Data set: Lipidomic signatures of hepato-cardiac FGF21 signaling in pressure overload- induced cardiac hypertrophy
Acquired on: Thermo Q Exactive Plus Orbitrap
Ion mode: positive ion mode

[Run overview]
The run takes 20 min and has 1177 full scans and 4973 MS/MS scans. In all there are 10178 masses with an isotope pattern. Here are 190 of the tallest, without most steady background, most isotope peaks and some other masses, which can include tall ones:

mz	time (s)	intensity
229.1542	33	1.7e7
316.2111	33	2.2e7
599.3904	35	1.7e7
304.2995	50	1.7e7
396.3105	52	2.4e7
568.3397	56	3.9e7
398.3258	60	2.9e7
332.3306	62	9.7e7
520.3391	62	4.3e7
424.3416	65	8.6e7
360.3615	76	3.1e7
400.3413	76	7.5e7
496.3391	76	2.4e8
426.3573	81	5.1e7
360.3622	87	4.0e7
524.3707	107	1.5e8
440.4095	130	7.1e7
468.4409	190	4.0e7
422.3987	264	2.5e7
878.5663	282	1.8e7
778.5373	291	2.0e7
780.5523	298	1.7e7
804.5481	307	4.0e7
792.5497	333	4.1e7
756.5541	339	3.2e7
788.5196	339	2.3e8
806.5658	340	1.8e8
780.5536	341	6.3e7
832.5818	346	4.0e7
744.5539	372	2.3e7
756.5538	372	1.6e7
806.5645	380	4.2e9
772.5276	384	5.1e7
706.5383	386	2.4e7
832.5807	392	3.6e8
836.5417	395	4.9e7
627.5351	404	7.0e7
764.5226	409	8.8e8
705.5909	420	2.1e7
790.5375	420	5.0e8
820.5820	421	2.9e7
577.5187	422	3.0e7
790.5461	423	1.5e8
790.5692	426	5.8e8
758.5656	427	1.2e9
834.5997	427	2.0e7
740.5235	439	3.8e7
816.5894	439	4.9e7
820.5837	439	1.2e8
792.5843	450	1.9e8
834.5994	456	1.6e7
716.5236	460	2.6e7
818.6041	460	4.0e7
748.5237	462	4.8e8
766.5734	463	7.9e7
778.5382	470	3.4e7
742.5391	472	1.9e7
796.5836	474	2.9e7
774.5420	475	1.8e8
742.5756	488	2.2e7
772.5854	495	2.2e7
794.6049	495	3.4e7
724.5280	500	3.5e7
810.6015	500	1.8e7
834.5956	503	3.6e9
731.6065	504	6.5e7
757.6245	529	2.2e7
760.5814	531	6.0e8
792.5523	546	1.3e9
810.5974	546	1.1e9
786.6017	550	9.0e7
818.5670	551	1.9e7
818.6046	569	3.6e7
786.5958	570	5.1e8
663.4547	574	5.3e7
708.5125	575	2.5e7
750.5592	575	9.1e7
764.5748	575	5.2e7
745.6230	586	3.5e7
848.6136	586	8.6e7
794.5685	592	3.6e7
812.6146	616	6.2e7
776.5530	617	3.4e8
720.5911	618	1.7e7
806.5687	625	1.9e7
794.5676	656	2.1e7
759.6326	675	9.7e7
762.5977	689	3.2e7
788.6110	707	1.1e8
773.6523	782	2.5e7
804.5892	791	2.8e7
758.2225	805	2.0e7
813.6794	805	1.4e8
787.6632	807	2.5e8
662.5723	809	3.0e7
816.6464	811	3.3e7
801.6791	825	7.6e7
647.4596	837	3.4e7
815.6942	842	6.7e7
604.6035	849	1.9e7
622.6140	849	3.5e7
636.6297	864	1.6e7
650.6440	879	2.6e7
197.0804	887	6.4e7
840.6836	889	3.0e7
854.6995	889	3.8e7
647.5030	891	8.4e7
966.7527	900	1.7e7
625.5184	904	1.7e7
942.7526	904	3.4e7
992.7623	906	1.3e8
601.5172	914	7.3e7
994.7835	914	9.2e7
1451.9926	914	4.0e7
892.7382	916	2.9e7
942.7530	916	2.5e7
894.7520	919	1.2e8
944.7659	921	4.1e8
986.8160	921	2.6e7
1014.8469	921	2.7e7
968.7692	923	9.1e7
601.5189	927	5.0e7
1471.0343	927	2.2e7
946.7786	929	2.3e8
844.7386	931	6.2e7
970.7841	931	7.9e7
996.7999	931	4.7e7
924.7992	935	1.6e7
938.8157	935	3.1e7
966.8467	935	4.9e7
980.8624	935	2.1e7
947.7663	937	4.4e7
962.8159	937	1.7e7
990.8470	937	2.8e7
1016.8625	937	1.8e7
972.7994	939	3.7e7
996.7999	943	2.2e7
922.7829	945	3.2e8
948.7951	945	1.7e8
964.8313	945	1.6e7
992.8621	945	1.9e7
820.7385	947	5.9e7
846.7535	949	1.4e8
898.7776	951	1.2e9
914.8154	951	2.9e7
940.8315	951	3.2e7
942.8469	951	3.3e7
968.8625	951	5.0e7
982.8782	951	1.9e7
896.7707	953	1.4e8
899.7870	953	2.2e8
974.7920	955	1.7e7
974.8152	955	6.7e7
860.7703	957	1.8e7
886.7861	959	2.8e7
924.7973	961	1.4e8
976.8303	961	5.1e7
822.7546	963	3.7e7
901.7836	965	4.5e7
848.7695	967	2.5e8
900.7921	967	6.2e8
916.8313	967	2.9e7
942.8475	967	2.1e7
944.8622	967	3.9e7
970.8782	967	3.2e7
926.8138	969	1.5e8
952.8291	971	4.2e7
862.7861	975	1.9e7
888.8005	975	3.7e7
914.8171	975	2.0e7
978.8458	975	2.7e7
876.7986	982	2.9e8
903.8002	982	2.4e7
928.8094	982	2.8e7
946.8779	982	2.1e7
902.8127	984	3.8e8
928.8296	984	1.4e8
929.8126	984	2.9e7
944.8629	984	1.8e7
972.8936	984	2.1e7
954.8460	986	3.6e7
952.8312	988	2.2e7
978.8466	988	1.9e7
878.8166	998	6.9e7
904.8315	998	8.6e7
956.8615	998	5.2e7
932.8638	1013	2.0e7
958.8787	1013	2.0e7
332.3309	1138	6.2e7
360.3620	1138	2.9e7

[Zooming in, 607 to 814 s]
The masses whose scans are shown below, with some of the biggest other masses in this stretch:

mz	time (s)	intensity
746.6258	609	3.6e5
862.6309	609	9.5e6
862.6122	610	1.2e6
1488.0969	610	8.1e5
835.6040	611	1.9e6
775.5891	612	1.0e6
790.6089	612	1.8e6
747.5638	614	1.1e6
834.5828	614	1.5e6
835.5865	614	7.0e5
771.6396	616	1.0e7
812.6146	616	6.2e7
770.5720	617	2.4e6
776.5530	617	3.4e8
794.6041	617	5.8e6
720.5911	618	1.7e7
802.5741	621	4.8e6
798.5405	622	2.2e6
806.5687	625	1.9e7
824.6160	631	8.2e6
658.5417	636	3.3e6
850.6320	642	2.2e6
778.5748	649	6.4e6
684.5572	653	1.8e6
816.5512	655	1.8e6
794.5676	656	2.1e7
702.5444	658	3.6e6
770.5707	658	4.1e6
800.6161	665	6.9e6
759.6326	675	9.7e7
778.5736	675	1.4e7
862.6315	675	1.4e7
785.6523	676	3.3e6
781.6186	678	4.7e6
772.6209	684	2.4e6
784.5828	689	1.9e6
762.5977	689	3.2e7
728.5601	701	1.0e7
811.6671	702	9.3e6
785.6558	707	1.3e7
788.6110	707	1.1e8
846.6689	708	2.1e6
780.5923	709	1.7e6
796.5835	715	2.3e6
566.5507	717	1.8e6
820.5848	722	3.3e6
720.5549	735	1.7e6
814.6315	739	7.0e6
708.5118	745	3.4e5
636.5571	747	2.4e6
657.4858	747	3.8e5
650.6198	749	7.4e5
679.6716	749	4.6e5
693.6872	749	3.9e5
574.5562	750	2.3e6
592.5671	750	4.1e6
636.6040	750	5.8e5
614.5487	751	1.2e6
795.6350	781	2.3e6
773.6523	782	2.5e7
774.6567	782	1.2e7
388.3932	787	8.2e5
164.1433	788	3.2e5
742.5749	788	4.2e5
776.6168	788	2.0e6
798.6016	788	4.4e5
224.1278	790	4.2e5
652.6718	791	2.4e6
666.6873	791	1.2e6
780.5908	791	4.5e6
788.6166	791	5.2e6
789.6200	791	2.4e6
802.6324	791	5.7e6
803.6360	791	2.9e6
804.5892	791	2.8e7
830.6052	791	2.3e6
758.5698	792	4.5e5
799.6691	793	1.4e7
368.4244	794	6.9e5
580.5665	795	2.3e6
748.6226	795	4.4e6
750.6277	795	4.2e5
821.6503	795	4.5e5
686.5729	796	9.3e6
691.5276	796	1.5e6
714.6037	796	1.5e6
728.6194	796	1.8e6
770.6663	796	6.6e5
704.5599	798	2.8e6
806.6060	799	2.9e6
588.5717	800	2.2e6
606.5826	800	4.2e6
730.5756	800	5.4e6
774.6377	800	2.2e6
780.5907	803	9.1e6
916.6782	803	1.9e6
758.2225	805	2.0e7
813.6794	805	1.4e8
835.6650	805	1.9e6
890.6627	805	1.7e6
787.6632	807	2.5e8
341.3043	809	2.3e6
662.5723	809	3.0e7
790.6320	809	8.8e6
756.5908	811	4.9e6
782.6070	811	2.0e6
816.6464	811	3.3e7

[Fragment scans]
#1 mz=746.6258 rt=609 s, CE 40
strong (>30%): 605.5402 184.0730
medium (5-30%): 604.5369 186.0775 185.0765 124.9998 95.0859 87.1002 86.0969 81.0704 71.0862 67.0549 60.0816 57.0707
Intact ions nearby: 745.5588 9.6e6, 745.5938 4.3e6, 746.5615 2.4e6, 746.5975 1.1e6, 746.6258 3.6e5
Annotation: Likely the lipid SM 37:1;O2 (C42H85N2O6P, [M+H]+). The selected precursor is its M+1 isotope peak. The spectrum may be mixed.

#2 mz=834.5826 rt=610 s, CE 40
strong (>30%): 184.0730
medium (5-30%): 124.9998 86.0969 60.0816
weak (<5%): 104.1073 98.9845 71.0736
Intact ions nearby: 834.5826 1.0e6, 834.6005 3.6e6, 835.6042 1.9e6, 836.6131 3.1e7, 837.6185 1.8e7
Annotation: Tentatively the lipid PC 36:2;O3 (C44H84NO11P, [M+H]+). The spectrum may be mixed.

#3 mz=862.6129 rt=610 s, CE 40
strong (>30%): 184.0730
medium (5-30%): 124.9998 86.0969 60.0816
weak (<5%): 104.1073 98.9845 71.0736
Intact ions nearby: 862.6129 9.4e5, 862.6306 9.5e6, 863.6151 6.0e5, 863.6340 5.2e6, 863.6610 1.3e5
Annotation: Small ions: 86.0969 C5H12N+, 60.0816 C3H10N+. Formula: undetermined. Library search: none. The spectrum may be mixed.

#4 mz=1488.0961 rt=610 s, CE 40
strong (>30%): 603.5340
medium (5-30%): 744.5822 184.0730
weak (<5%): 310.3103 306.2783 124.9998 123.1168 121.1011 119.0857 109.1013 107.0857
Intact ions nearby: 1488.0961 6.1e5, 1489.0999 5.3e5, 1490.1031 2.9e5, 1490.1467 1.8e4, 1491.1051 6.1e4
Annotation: The ion is C82H157N2O16P2+. This ion alone may not settle the call. Much of the strong signal is not assigned to this ion.

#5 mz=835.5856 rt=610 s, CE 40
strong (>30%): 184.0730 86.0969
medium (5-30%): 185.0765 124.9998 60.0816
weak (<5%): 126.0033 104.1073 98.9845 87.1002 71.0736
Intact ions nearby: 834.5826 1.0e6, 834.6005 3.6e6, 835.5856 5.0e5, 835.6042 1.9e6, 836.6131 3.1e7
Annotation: Small ions: 86.0969 C5H12N+, 60.0816 C3H10N+. Formula: undetermined. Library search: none. The spectrum may be mixed.

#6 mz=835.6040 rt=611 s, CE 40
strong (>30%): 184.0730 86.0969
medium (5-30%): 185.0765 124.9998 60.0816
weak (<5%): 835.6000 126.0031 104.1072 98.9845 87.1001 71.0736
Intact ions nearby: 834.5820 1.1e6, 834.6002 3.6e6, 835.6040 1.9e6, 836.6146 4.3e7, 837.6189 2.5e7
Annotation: Small ions: 86.0969 C5H12N+, 60.0816 C3H10N+. Formula: undetermined. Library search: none.

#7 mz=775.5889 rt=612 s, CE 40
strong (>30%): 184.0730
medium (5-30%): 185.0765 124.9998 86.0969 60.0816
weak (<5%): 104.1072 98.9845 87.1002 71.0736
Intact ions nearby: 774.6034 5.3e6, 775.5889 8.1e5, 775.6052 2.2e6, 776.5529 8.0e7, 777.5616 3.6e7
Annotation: Small ions: 86.0969 C5H12N+, 60.0816 C3H10N+. Formula: undetermined. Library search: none. The spectrum may be mixed.

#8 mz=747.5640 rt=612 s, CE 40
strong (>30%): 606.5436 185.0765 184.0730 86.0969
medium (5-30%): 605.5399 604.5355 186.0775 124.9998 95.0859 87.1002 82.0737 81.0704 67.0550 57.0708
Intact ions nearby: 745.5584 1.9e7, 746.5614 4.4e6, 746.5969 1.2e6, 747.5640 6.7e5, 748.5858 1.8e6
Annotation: Tentative composition C40H80N2O8P+.

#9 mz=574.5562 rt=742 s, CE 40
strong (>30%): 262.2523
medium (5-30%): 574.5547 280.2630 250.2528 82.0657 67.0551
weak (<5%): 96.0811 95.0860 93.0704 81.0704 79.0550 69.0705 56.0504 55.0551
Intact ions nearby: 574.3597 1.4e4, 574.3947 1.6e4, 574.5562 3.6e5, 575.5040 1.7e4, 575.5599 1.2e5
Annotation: Fragment formulas: 280.2630 C18H34NO+, 262.2523 C18H32N+, 250.2528 C17H32N+, 82.0657 C5H8N+. Likely the lipid Cer 38:2;O2 (C38H73NO3, [M+H-H2O]+).

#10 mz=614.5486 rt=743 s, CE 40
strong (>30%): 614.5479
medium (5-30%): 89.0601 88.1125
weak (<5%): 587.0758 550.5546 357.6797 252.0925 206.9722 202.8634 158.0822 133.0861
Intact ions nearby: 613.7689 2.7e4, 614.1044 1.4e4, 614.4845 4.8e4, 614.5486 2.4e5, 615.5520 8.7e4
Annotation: Tentatively the lipid Cer 38:2;O2 (C38H73NO3, [M+Na]+). This ion alone may not settle the call.

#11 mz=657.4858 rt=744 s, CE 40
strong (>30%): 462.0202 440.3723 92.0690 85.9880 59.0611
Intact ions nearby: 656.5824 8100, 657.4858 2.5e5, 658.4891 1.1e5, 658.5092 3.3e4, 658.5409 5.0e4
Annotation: Tentative composition C39H70KO5+. This ion alone may not settle the call. Much of the strong signal is not assigned to this ion.

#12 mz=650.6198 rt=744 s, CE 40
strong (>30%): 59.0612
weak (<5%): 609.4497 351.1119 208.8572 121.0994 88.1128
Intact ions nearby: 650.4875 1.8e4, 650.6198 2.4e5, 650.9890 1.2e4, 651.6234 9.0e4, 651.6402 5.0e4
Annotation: Small ions: 59.0612 C2H7N2+. Ranked ion formulas (unconfirmed): C40H80N3O3+ 0.31. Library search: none.

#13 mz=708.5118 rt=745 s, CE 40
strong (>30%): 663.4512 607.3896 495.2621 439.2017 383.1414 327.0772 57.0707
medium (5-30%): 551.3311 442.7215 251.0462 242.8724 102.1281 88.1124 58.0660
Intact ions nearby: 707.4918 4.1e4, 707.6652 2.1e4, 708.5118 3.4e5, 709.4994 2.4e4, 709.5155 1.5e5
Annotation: Small ions: 102.1281 C6H16N+, 88.1124 C5H14N+, 58.0660 C3H8N+, 57.0707 C4H9+. Ranked ion formulas (unconfirmed): C37H76NO7P2+ 0.15. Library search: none.

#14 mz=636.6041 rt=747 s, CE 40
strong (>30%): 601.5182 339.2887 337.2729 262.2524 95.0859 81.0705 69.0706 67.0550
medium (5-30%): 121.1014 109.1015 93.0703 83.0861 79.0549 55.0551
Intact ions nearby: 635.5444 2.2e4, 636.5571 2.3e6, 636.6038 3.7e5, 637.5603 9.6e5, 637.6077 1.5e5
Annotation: Small ions: 95.0859 C7H11+, 81.0705 C6H9+, 69.0706 C5H9+, 67.0550 C5H7+, 55.0551 C4H7+. Ranked ion formulas (unconfirmed): C39H78N3O3+ 0.44. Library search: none. The spectrum may be mixed.

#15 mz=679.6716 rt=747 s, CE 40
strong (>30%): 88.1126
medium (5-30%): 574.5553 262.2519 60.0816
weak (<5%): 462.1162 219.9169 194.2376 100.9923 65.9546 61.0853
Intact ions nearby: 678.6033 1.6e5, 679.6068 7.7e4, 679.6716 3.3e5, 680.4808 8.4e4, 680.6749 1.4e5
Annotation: Small ions: 88.1126 C5H14N+, 60.0816 C3H10N+. Ranked ion formulas (unconfirmed): C43H87N2O3+ 0.40. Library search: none.

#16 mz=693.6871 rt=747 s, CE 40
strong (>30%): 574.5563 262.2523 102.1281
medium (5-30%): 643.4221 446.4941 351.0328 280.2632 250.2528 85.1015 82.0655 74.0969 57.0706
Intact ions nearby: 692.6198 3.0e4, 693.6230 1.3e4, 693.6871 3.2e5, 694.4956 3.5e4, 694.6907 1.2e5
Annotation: Tentative composition C44H89N2O3+. The call may need more than this one scan.

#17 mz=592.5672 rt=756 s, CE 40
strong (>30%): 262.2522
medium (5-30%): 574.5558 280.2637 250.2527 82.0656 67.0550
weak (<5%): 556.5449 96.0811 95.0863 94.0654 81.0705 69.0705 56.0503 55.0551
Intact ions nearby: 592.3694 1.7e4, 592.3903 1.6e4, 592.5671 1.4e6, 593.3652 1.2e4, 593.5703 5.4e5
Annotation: This mass peaks at the same time as that of scan 9, and the two masses fit one molecule, C38H73NO3, as [M+H-H2O]+ there and [M+H]+ here. Tentatively the lipid Cer 38:2;O2 (C38H73NO3, [M+H]+).

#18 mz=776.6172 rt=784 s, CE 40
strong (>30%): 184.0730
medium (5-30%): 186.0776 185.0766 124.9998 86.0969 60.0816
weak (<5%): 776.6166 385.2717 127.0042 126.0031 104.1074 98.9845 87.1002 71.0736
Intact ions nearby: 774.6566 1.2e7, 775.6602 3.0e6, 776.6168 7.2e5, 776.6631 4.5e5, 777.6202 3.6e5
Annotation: Assigned product ions: 184.0730 C5H15NO4P+, 86.0969 C5H12N+. Level 3: PC 35:0 | C43H86NO8P | [M+H]+. Only the total of carbons and double bonds is known.

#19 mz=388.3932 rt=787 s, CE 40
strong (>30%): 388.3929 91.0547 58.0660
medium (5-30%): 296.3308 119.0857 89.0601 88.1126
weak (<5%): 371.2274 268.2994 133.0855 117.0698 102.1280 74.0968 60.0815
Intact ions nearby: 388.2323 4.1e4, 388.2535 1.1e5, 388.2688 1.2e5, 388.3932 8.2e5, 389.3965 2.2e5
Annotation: The ion is C27H50N+. Likely class: Benzene and substituted derivatives.

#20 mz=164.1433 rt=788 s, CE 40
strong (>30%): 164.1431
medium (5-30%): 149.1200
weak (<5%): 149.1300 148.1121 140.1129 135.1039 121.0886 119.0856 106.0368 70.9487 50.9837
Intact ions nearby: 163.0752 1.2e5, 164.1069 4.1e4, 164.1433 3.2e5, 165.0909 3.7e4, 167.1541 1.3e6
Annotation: C11H18N+; most likely C11H17N as [M+H]+. No structure assigned.

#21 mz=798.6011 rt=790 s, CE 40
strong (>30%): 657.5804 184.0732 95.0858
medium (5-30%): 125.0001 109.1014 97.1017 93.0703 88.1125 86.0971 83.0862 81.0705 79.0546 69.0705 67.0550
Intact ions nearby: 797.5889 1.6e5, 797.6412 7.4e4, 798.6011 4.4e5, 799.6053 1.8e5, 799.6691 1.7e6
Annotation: Elutes with scan 18, and together they fit one molecule, C43H86NO8P, as [M+H]+ there and [M+Na]+ here. Without that clue: Fragments: 657.5804 C43H77O4+, 184.0732 C5H15NO4P+, 95.0858 C7H11+, 86.0971 C5H12N+, 81.0705 C6H9+, 67.0550 C5H7+. The ion is C45H85NO8P+. Likely class: Glycerophospholipids.

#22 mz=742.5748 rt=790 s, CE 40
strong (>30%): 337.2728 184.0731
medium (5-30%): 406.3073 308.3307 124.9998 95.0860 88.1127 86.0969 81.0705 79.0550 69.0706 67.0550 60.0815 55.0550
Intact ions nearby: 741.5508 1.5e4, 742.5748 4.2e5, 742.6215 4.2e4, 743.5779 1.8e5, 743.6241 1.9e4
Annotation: Fragments: 406.3073 C21H45NO4P+, 337.2728 C21H37O3+, 184.0731 C5H15NO4P+. ether phosphatidylcholine; PC O-34:3; C42H80NO7P; [M+H]+. Sum composition; the individual chains are not resolved.

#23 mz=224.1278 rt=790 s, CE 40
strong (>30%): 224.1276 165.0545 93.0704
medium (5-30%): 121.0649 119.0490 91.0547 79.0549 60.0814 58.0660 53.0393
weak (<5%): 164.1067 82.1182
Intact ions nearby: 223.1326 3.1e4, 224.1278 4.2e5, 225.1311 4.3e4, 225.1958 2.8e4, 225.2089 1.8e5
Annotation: Fragments: 165.0545 C9H9O3+, 93.0704 C7H9+. The ion is C12H18NO3+.
Chance of each structure for C12H18NO3 [M]+:
- 10% tyrosine betaine, C[N+](C)(C)C(Cc1ccc(O)cc1)C(=O)O
- 5% C[N+](C)(C)CC(OC(=O)O)c1ccccc1 (in silico)
- 85% not listed

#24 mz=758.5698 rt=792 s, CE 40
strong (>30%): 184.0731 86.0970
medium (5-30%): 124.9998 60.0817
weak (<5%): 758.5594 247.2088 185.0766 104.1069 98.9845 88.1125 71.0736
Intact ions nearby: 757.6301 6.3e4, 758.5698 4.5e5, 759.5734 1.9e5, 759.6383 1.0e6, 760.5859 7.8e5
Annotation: Fragments: 184.0731 C5H15NO4P+, 124.9998 C2H6O4P+, 86.0970 C5H12N+, 60.0817 C3H10N+. PC 34:2, C42H80NO8P, [M+H]+; phosphatidylcholine by its class-specific fragments.

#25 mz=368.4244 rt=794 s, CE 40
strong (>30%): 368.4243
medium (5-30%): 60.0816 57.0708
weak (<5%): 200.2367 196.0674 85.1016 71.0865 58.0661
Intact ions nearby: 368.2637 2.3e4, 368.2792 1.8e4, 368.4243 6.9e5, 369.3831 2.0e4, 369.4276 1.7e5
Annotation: The ion is C25H54N+. Likely class: Organonitrogen compounds.

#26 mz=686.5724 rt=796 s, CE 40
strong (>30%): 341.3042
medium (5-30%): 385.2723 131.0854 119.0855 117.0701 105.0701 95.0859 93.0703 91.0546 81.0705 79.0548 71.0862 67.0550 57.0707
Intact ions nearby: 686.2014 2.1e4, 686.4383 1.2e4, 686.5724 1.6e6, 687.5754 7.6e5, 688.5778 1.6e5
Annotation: diacylglycerol; DG 18:0_22:6; C43H72O5; [M+NH4]+.

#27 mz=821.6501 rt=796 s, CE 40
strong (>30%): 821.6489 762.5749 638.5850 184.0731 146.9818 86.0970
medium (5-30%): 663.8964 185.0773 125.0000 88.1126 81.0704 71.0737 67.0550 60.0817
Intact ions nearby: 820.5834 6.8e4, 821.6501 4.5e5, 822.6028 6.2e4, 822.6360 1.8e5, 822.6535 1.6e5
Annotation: The ion is C46H91N2NaO6P+. Likely class: Sphingolipids.

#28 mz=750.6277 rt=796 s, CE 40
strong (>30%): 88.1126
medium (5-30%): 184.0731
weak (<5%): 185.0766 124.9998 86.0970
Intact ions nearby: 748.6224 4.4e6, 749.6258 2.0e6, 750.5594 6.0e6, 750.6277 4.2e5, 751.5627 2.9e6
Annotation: Tentatively the lipid PC O-34:0 (C42H86NO7P, [M+H]+). The selected precursor is its M+2 isotope peak. The spectrum may be mixed.

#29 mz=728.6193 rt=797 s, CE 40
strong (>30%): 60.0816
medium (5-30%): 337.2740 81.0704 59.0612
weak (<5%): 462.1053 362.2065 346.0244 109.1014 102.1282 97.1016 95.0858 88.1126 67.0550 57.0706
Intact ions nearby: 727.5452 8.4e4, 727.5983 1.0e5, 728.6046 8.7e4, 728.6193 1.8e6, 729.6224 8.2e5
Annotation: Small ions: 81.0704 C6H9+, 60.0816 C3H10N+, 59.0612 C2H7N2+. Formula: undetermined. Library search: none.

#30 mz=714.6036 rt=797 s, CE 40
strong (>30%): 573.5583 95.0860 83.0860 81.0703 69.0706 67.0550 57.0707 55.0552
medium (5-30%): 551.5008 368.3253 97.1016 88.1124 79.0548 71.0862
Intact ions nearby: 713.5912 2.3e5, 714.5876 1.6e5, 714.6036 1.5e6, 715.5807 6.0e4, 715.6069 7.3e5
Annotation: Small ions: 95.0860 C7H11+, 83.0860 C6H11+, 81.0703 C6H9+, 69.0706 C5H9+, 55.0552 C4H7+. Formula: undetermined. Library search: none.

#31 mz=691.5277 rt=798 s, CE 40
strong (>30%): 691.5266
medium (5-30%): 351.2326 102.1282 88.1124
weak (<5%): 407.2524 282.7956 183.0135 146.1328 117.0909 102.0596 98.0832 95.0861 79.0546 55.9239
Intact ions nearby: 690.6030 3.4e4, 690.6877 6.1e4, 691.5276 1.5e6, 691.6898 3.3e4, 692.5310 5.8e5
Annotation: Elutes with scan 26, and the two masses fit one molecule, C43H72O5, as [M+NH4]+ there and [M+Na]+ here. The ion is then C43H72NaO5+.

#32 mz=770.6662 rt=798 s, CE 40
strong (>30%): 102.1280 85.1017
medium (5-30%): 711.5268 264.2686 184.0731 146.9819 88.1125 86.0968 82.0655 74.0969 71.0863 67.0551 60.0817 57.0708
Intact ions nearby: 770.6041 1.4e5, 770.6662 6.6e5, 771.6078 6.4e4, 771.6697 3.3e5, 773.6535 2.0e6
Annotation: Small ions: 102.1280 C6H16N+, 88.1125 C5H14N+, 86.0968 C5H12N+, 85.1017 C6H13+, 57.0708 C4H9+. Formula: undetermined. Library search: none.

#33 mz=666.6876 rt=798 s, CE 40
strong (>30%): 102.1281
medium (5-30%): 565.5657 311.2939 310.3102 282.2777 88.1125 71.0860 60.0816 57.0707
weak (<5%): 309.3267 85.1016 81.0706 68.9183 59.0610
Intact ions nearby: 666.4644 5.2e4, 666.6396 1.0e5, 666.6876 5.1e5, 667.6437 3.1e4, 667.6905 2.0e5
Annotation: Small ions: 102.1281 C6H16N+, 88.1125 C5H14N+, 71.0860 C5H11+, 60.0816 C3H10N+, 57.0707 C4H9+. Ranked ion formulas (unconfirmed): C47H88N+ 0.30. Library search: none.

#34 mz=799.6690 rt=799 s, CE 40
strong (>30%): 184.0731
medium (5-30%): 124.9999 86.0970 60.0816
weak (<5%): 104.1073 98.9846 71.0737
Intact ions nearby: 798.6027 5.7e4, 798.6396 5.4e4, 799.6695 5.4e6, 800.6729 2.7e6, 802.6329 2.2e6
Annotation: sphingomyelin; SM 41:2;O2; C46H91N2O6P; [M+H]+. Sum composition; the individual chains are not resolved.

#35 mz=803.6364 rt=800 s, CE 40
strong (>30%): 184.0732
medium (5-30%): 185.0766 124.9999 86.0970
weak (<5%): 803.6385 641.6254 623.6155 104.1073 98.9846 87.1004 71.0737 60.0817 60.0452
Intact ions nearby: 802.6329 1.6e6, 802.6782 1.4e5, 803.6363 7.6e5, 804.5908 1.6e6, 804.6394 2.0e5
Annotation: Likely the lipid PC 37:1 (C45H88NO8P, [M+H]+). The selected precursor is its M+1 isotope peak.

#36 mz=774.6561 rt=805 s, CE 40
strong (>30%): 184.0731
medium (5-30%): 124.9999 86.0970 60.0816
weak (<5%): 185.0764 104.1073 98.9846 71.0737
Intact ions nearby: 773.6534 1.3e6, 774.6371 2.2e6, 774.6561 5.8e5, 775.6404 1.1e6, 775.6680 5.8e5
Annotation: Tentatively the lipid SM 39:1;O2 (C44H89N2O6P, [M+H]+). The selected precursor is its M+1 isotope peak. The spectrum may be mixed.

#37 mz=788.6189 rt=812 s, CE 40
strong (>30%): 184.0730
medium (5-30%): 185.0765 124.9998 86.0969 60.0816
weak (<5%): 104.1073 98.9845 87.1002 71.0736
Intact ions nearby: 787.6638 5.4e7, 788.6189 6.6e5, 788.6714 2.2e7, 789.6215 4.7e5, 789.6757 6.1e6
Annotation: Fragment formulas: 184.0730 C5H15NO4P+, 86.0969 C5H12N+. Lipid PC 36:1 (C44H86NO8P, [M+H]+); chains and positions are not fixed.

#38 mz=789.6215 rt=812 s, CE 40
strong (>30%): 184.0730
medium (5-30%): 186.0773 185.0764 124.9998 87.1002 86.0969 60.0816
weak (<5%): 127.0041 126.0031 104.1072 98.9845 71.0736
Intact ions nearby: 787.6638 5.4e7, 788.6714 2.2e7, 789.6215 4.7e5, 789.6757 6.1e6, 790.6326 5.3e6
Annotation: Likely the lipid PC 36:1 (C44H86NO8P, [M+H]+). The selected precursor is its M+1 isotope peak. The spectrum may be mixed.

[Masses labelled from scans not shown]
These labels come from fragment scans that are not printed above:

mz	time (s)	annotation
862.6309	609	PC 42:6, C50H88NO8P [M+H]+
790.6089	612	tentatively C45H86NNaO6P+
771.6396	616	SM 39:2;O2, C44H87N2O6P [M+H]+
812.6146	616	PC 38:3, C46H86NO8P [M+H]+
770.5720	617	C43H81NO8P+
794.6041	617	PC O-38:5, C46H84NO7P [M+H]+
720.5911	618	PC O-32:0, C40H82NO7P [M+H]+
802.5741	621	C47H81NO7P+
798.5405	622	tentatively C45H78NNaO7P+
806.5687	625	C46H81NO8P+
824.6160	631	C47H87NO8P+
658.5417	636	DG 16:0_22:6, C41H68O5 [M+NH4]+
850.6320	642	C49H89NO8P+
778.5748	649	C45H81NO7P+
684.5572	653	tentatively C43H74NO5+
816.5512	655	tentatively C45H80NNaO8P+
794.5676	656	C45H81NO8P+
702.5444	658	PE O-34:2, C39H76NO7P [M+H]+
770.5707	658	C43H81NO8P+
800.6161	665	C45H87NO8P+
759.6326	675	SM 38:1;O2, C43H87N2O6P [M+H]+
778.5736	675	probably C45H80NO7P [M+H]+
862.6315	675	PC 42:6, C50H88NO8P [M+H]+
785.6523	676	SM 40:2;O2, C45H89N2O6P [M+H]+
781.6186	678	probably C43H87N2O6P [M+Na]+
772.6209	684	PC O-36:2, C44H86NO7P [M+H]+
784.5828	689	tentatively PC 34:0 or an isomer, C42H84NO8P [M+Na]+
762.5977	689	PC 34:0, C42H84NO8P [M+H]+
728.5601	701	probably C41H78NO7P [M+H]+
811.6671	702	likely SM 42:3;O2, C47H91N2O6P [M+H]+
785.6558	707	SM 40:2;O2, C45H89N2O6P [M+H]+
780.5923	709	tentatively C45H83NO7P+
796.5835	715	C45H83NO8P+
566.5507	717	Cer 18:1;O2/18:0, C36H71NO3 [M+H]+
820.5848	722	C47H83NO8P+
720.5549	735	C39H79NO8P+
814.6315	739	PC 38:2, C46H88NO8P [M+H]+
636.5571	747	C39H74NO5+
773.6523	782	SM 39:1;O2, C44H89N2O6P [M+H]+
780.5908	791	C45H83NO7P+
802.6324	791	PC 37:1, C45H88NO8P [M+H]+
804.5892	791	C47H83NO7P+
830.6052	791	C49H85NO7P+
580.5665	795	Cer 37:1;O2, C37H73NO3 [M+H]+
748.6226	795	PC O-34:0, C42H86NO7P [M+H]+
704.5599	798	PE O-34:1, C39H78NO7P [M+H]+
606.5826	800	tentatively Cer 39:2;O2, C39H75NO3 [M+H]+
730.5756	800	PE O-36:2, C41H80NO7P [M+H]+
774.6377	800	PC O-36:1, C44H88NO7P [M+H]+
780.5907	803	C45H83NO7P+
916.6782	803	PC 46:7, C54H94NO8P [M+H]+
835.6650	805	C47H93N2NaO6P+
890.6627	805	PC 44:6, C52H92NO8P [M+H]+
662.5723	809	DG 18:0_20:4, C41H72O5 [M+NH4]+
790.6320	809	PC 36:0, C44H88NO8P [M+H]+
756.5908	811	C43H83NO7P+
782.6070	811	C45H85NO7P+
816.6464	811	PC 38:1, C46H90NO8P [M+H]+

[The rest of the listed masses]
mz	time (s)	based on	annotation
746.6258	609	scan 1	perhaps an isotope peak of C42H86N2O6P+
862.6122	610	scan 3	unknown
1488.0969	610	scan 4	probably C82H157N2O16P2+ (the spectrum may be mixed)
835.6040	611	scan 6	unknown
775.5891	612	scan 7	unknown
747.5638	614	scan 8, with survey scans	probably an isotope peak of 744.5549, and not the ion that its scan alone suggests
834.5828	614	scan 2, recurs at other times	tentatively PC 36:2;O3, C44H84NO11P [M+H]+ (the spectrum may be mixed) (perhaps background, or a peak's tail)
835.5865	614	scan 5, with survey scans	probably an isotope peak of 834.5828
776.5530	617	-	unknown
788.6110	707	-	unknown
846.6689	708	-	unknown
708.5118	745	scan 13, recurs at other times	unknown (perhaps background, or a peak's tail)
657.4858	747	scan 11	tentatively C39H70KO5+ (the spectrum may be mixed)
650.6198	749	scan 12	unknown
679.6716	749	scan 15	unknown
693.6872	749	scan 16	tentatively C44H89N2O3+
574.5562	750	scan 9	likely Cer 38:2;O2, C38H73NO3 [M+H-H2O]+
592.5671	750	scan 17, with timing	probably [M+H]+ of the molecule that gives 574.5562 (likely Cer 38:2;O2)
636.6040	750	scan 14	unknown
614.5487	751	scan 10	tentatively Cer 38:2;O2, C38H73NO3 [M+Na]+
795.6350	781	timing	probably [M+Na]+ of the molecule that gives 773.6523 (SM 39:1;O2)
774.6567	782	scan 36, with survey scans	probably an isotope peak of 773.6523
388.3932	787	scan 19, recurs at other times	C27H50N+ (perhaps background, or a peak's tail)
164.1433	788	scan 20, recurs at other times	probably C11H17N [M+H]+ (perhaps background, or a peak's tail)
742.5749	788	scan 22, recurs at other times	PC O-34:3, C42H80NO7P [M+H]+ (perhaps background, or a peak's tail)
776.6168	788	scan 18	PC 35:0, C43H86NO8P [M+H]+
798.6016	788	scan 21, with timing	C45H85NO8P+, though it may just be [M+Na]+ of the molecule that gives 776.6168 (PC 35:0)
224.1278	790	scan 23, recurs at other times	C12H18NO3+ (perhaps background, or a peak's tail)
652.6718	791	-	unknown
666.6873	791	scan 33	unknown
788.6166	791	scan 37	PC 36:1, C44H86NO8P [M+H]+
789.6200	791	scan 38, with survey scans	probably an isotope peak of 788.6166
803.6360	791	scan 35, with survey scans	probably an isotope peak of 802.6324
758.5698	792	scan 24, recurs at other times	PC 34:2, C42H80NO8P [M+H]+ (perhaps background, or a peak's tail)
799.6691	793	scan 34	SM 41:2;O2, C46H91N2O6P [M+H]+
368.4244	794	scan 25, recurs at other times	C25H54N+ (perhaps background, or a peak's tail)
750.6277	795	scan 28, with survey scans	probably an isotope peak of 748.6226
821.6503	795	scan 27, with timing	probably [M+Na]+ of the molecule that gives 799.6691 (SM 41:2;O2)
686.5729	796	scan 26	DG 18:0_22:6, C43H72O5 [M+NH4]+
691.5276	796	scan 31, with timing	probably [M+Na]+ of the molecule that gives 686.5729 (DG 18:0_22:6)
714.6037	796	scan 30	unknown
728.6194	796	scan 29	unknown
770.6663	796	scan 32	unknown
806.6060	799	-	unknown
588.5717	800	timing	probably [M+H-H2O]+ of the molecule that gives 606.5826 (tentatively Cer 39:2;O2)
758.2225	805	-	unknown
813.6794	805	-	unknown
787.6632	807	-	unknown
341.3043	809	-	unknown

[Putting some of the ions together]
- At 750 s, 2 masses probably come from one molecule, likely Cer 38:2;O2 (C38H73NO3): 574.5562 [M+H-H2O]+ and 592.5671 [M+H]+.
- At 782 s, 2 masses probably come from one molecule, SM 39:1;O2 (C44H89N2O6P): 773.6523 [M+H]+ and 795.6350 [M+Na]+.
- At 793 s, 2 masses probably come from one molecule, SM 41:2;O2 (C46H91N2O6P): 799.6691 [M+H]+ and 821.6503 [M+Na]+.
- At 796 s, 2 masses probably come from one molecule, DG 18:0_22:6 (C43H72O5): 686.5729 [M+NH4]+ and 691.5276 [M+Na]+.
- At 800 s, 2 masses probably come from one molecule, tentatively Cer 39:2;O2 (C39H75NO3): 606.5826 [M+H]+ and 588.5717 [M+H-H2O]+.